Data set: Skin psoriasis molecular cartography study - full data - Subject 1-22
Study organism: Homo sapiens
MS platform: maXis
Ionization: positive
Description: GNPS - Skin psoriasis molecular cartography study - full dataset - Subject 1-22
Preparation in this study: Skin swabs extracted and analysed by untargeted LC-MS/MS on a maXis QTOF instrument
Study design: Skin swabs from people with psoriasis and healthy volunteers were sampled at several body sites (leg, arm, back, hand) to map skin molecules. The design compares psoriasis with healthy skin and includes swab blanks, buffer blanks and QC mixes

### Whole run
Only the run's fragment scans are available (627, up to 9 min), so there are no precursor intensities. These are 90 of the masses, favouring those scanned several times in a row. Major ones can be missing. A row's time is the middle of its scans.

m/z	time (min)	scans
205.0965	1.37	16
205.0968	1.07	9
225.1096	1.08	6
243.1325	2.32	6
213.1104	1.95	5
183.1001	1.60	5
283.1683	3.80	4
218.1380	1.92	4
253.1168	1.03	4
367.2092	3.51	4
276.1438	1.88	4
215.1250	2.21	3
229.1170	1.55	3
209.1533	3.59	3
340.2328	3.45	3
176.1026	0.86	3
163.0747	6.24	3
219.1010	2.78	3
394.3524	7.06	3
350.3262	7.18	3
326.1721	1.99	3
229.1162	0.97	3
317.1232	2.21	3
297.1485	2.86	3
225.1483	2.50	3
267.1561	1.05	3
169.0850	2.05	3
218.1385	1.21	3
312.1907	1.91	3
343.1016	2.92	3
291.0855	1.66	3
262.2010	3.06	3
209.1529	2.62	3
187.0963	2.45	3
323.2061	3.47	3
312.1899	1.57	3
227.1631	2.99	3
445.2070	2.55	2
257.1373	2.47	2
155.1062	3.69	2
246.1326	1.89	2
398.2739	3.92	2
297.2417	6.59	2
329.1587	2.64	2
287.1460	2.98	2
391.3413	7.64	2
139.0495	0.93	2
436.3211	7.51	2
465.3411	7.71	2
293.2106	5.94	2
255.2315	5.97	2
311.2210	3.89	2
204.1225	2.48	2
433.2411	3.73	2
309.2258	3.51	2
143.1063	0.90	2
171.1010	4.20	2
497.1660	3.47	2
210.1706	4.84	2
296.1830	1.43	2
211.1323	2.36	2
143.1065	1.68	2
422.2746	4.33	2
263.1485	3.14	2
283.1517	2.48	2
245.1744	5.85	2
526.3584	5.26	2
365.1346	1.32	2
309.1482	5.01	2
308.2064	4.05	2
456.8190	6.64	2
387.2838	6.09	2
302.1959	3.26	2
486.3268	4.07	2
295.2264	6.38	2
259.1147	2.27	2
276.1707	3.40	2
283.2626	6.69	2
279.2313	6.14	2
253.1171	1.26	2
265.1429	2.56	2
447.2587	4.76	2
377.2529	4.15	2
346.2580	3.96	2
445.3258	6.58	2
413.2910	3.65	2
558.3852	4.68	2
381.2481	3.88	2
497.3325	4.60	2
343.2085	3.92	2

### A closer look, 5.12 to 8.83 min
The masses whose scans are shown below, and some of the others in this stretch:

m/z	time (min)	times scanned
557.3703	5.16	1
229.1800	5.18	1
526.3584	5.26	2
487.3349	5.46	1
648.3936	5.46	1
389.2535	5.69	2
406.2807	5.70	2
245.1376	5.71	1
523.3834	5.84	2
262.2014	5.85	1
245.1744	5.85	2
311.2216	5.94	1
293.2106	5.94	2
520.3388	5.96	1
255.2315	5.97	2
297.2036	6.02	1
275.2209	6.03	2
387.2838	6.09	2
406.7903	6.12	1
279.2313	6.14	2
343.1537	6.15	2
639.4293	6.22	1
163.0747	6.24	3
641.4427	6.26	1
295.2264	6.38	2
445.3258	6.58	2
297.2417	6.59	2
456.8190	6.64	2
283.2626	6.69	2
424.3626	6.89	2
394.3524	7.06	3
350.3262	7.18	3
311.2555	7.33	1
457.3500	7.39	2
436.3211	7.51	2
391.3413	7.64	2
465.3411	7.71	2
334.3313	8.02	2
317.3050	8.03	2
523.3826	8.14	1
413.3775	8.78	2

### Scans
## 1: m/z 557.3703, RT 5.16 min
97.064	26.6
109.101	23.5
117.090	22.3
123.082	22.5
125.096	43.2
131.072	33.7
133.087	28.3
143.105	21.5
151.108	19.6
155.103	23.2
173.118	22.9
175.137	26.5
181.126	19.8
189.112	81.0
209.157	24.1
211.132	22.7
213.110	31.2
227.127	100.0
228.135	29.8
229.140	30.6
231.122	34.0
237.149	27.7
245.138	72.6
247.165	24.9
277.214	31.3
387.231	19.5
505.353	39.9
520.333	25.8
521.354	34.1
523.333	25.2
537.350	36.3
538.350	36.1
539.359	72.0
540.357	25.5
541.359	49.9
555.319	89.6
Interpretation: Losses from the precursor: H2O to 539.359. Small ions: 109.101 C8H13+. No formula scored well. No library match.

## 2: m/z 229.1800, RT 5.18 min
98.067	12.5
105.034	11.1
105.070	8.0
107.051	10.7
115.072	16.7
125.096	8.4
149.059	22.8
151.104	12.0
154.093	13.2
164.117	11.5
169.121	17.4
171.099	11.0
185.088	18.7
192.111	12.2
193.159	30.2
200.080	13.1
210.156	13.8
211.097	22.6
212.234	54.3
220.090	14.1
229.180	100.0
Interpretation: Losses from the precursor: 2 H2O to 193.159. No formula scored well. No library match.

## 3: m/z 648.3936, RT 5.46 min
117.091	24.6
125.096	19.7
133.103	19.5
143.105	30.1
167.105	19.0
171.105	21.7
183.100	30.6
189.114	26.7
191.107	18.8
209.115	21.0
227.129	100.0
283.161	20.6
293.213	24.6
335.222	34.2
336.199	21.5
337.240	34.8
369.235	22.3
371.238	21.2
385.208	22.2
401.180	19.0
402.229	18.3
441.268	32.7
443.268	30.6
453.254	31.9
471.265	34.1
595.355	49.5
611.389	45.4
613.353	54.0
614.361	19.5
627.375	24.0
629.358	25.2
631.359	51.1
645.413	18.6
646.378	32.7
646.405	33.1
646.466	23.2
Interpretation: Losses from the precursor: H2O + NH3 to 613.353. Ranked ion formulas (unconfirmed): C32H58NO12+, score 0.14. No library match.

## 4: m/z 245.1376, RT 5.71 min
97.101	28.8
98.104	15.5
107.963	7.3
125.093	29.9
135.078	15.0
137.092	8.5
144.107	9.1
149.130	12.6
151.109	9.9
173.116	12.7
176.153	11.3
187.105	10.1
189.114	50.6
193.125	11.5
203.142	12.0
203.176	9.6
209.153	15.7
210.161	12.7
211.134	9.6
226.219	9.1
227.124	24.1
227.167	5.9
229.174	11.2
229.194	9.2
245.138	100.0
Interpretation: Ion formula probably C12H21O5+.

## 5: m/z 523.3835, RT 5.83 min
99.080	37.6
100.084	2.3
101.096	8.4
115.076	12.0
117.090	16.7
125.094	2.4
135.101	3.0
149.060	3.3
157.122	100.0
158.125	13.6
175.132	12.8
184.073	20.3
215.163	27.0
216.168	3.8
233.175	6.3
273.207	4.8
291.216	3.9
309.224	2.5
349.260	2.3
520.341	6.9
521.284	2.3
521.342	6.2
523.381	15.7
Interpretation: Likely formula C27H54O9 ([M+H]+, ion C27H55O9+). Estimated probability 0.94. Likely class: Organooxygen compounds.
Peak assignments: m/z 523.381 C27H55O9+ precursor; m/z 273.207 C15H29O4+; m/z 233.175 C12H25O4+; m/z 215.163 C12H23O3+; m/z 175.132 C9H19O3+; m/z 157.122 C9H17O2+; m/z 117.090 C6H13O2+; m/z 115.076 C6H11O2+; m/z 101.096 C6H13O+; m/z 99.080 C6H11O+
Possible structures for C27H54O9 [M+H]+ (probability): C=CCOCC(C)OCC(C)OCC(C)OCC(C)OCC(C)OCC(C)OCC(C)OCC(C)O (in silico) 14%; C=CCOC(C)COC(C)COC(C)COC(C)COC(C)COC(C)COC(C)COC(C)CO (in silico) 4%; something else 82%

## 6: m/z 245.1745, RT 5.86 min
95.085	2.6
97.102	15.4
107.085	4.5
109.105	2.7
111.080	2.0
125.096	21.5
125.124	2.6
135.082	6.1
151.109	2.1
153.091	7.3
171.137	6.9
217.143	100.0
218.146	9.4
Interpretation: Level 3: C13H24O4 | [M+H]+ | Diethyl azelate or isomer | CCOC(=O)CCCCCCCC(=O)OCC. Compound class: Lipids and lipid-like molecules / Fatty Acyls.
Peak assignments: m/z 217.143 C11H21O4+ (loss of C2H4); m/z 171.137 C10H19O2+ (loss of C3H6O2); m/z 125.096 C8H13O+; m/z 111.080 C7H11O+; m/z 107.085 C8H11+; m/z 97.102 C7H13+

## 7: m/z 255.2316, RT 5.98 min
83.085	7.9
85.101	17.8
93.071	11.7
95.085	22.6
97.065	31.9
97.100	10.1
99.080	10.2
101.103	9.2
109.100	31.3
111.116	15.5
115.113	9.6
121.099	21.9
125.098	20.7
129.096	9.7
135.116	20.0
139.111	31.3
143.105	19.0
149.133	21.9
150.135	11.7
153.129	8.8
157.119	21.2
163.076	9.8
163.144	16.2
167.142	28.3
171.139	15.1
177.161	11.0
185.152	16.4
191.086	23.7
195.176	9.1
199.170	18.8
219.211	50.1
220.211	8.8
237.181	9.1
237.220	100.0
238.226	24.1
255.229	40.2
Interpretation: [M+H]+ of FA 16:1, C16H30O2. Estimated probability 0.93.
Peak assignments: m/z 255.229 C16H31O2+ precursor; m/z 237.220 C16H29O+ (loss of H2O); m/z 219.211 C16H27+ (loss of 2 H2O); m/z 199.170 C12H23O2+ (loss of C4H8); m/z 185.152 C11H21O2+ (loss of C5H10); m/z 167.142 C11H19O+ (loss of C5H12O); m/z 143.105 C8H15O2+; m/z 139.111 C9H15O+; m/z 135.116 C10H15+; m/z 115.113 C7H15O+; m/z 111.116 C8H15+; m/z 109.100 C8H13+; m/z 99.080 C6H11O+; m/z 97.065 C6H9O+; m/z 95.085 C7H11+; m/z 93.071 C7H9+; m/z 85.101 C6H13+; m/z 83.085 C6H11+

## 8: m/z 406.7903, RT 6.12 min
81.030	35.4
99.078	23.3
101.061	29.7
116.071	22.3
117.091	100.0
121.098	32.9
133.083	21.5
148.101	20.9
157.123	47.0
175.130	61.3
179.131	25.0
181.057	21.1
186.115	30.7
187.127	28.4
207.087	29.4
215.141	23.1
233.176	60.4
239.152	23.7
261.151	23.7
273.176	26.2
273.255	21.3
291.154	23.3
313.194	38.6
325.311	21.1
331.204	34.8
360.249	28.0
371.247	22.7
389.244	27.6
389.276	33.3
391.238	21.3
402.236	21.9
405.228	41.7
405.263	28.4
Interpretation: Small ions: 157.123 C9H17O2+, 116.071 C5H10NO2+, 101.061 C5H9O2+. No formula scored well. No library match.

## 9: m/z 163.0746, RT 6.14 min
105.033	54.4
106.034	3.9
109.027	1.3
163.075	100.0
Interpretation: The ion is C10H11O2+. May be an in-source fragment. Estimated probability 0.92.
Peak assignments: m/z 163.075 C10H11O2+ precursor; m/z 105.033 C7H5O+ (loss of C3H6O)

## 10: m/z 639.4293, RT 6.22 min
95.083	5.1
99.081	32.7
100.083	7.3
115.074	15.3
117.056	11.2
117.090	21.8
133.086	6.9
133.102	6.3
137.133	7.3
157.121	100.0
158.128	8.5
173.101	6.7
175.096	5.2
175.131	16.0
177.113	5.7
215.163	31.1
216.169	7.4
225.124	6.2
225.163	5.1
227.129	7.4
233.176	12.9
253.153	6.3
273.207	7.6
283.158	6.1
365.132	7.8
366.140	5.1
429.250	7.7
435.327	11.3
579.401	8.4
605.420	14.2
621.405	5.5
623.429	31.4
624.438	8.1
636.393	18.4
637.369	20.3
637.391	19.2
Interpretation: Small ions: 158.128 C7H16N3O+, 137.133 C10H17+, 133.102 C10H13+. No formula scored well. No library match.

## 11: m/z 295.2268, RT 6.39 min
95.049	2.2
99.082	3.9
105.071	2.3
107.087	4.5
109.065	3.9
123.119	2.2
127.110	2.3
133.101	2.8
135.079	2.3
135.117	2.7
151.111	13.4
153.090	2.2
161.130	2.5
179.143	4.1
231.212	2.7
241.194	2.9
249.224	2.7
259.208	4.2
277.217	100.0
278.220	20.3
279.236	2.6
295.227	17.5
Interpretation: Likely formula C18H30O3 ([M+H]+, ion C18H31O3+). Estimated probability 0.92.
Peak assignments: m/z 295.227 C18H31O3+ precursor; m/z 277.217 C18H29O2+ (loss of H2O); m/z 179.143 C12H19O+; m/z 151.111 C10H15O+

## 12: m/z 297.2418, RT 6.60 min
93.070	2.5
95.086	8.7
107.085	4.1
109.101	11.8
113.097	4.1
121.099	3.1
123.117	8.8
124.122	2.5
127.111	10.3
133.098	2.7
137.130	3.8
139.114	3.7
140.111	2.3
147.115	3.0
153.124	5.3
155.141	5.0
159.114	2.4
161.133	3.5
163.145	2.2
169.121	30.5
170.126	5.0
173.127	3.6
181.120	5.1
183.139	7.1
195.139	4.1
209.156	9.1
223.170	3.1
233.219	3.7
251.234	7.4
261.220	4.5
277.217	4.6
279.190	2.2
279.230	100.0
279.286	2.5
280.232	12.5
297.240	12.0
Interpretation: The ion is C18H33O3+. Estimated probability 1.00.
Peak assignments: m/z 297.240 C18H33O3+ precursor; m/z 279.230 C18H31O2+ (loss of H2O); m/z 261.220 C18H29O+ (loss of 2 H2O); m/z 195.139 C12H19O2+; m/z 183.139 C11H19O2+; m/z 169.121 C10H17O2+; m/z 127.111 C8H15O+; m/z 123.117 C9H15+; m/z 113.097 C7H13O+; m/z 109.101 C8H13+; m/z 107.085 C8H11+; m/z 95.086 C7H11+

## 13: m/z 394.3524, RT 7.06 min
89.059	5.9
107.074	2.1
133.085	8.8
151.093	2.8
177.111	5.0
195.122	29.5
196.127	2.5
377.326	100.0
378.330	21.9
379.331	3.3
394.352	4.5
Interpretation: Likely formula C21H44O5 ([M+NH4]+, ion C21H48NO5+). Estimated probability 0.92.
Peak assignments: m/z 394.352 C21H48NO5+ precursor; m/z 377.326 C21H45O5+ (loss of NH3); m/z 195.122 C8H19O5+
Possible structures for C21H44O5 [M+NH4]+ (probability): 2-[2-[2-(2-tridecoxyethoxy)ethoxy]ethoxy]ethanol, CCCCCCCCCCCCCOCCOCCOCCOCCO 26%; 2-[2-[2-[2-(11-methyldodecoxy)ethoxy]ethoxy]ethoxy]ethanol, CC(C)CCCCCCCCCCOCCOCCOCCOCCO 3%; something else 71%

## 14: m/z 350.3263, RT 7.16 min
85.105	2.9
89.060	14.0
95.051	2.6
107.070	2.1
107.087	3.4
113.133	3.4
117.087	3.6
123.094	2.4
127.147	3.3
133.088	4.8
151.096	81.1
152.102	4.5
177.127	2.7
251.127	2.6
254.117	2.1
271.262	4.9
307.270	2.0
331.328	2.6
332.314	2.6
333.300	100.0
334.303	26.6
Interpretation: Likely formula C19H40O4 ([M+NH4]+, ion C19H44NO4+). Estimated probability 0.94. Likely class: Organooxygen compounds.
Peak assignments: m/z 333.300 C19H41O4+ (loss of NH3); m/z 271.262 C17H35O2+; m/z 151.096 C6H15O4+
Possible structures for C19H40O4 [M+NH4]+ (probability): 2-[2-(2-tridecoxyethoxy)ethoxy]ethanol, CCCCCCCCCCCCCOCCOCCOCCO 50%; something else 50%

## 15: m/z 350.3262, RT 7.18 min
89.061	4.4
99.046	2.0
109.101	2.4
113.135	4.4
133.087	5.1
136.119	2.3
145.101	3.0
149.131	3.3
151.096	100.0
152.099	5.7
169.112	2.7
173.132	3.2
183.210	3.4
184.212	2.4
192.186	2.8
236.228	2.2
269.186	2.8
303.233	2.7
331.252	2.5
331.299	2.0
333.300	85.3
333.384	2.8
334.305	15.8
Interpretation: Likely formula C19H40O4 ([M+NH4]+, ion C19H44NO4+). Estimated probability 0.95. Likely class: Organooxygen compounds.
Peak assignments: m/z 333.300 C19H41O4+ (loss of NH3); m/z 151.096 C6H15O4+
Possible structures for C19H40O4 [M+NH4]+ (probability): 2-[2-(2-tridecoxyethoxy)ethoxy]ethanol, CCCCCCCCCCCCCOCCOCCOCCO 50%; 2-[2-[2-(11-methyldodecoxy)ethoxy]ethoxy]ethanol, CC(C)CCCCCCCCCCOCCOCCOCCO 8%; something else 42%

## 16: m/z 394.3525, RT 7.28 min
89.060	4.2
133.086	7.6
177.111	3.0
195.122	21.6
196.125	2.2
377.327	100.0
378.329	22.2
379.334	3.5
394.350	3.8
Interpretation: Likely formula C21H44O5 ([M+NH4]+, ion C21H48NO5+). Estimated probability 0.91. Likely class: Organooxygen compounds.
Peak assignments: m/z 394.350 C21H48NO5+ precursor; m/z 377.327 C21H45O5+ (loss of NH3); m/z 195.122 C8H19O5+
Possible structures for C21H44O5 [M+NH4]+ (probability): 2-[2-[2-(2-tridecoxyethoxy)ethoxy]ethoxy]ethanol, CCCCCCCCCCCCCOCCOCCOCCOCCO 25%; 2-[2-[2-[2-(11-methyldodecoxy)ethoxy]ethoxy]ethoxy]ethanol, CC(C)CCCCCCCCCCOCCOCCOCCOCCO 3%; something else 72%

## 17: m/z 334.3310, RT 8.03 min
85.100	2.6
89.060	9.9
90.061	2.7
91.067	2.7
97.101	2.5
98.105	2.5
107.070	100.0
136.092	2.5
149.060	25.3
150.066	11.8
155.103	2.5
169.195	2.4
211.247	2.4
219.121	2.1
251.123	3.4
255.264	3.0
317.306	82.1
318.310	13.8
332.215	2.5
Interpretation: Likely formula C19H40O3 ([M+NH4]+, ion C19H44NO3+). Estimated probability 0.92.
Peak assignments: m/z 317.306 C19H41O3+ (loss of NH3); m/z 107.070 C4H11O3+

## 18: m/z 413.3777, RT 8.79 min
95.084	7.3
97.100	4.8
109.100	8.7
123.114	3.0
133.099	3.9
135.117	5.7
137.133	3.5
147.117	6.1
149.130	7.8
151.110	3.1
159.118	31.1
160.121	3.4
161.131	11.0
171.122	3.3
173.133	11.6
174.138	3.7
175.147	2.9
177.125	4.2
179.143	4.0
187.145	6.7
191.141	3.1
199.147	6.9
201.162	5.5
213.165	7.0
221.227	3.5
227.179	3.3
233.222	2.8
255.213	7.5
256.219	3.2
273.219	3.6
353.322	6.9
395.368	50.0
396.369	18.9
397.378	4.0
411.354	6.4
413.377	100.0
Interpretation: The ion is C29H49O+. Estimated probability 0.99. Likely class: Steroids and steroid derivatives.
Peak assignments: m/z 413.377 C29H49O+ precursor; m/z 395.368 C29H47+ (loss of H2O); m/z 353.322 C26H41+ (loss of C3H8O); m/z 273.219 C19H29O+; m/z 227.179 C17H23+; m/z 221.227 C16H29+; m/z 201.162 C15H21+; m/z 199.147 C15H19+; m/z 191.141 C13H19O+; m/z 179.143 C12H19O+; m/z 175.147 C13H19+; m/z 173.133 C13H17+; m/z 161.131 C12H17+; m/z 159.118 C12H15+; m/z 151.110 C10H15O+; m/z 147.117 C11H15+; m/z 137.133 C10H17+; m/z 135.117 C10H15+; m/z 109.100 C8H13+; m/z 97.100 C7H13+

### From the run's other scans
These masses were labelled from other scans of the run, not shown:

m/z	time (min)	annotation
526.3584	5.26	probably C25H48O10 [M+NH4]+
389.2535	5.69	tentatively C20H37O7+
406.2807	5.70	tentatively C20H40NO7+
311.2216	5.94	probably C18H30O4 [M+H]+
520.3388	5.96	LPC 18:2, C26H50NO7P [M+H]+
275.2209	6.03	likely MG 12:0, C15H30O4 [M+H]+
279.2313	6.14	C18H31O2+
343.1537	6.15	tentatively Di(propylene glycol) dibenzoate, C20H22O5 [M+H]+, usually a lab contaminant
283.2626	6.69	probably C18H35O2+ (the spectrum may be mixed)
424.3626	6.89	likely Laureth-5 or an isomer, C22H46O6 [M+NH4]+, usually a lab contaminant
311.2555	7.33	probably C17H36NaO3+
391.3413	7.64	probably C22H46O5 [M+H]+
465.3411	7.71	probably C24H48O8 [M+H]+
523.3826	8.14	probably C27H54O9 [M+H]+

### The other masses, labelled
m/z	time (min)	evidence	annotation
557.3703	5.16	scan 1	unlabelled
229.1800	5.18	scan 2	unlabelled
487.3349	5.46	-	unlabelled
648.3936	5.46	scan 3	unlabelled
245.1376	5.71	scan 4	tentatively C12H21O5+
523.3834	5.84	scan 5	probably C27H54O9 [M+H]+
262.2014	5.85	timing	probably [M+NH4]+ of the molecule that gives 245.1744 (tentatively Diethyl azelate or an isomer), usually a lab contaminant
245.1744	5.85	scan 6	tentatively Diethyl azelate or an isomer, C13H24O4 [M+H]+, usually a lab contaminant
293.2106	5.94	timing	probably [M+H-H2O]+ of the molecule that gives 311.2216 (C18H30O4)
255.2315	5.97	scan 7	FA 16:1, C16H30O2 [M+H]+
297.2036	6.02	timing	probably [M+Na]+ of the molecule that gives 275.2209 (likely MG 12:0)
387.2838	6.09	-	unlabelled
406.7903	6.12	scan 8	unlabelled
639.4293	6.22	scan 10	unlabelled
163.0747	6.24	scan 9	C10H11O2+
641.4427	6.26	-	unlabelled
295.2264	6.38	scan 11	probably C18H30O3 [M+H]+
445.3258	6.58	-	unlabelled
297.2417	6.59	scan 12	C18H33O3+
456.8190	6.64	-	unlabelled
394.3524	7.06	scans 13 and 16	probably C21H44O5 [M+NH4]+
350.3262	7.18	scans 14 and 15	probably C19H40O4 [M+NH4]+
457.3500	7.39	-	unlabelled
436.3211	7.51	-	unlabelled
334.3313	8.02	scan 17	probably C19H40O3 [M+NH4]+
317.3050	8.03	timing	probably [M+H]+ of the molecule that gives 334.3313 (C19H40O3)
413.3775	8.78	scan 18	C29H49O+

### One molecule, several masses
- At 5.85 min, 2 masses probably come from one molecule, tentatively Diethyl azelate or an isomer (C13H24O4), usually a lab contaminant: 245.1744 [M+H]+ and 262.2014 [M+NH4]+.
- At 5.94 min, 2 masses probably come from one molecule, C18H30O4: 311.2216 [M+H]+ and 293.2106 [M+H-H2O]+.
- At 6.03 min, 2 masses probably come from one molecule, likely MG 12:0 (C15H30O4): 275.2209 [M+H]+ and 297.2036 [M+Na]+.
- At 8.02 min, 2 masses probably come from one molecule, C19H40O3: 334.3313 [M+NH4]+ and 317.3050 [M+H]+.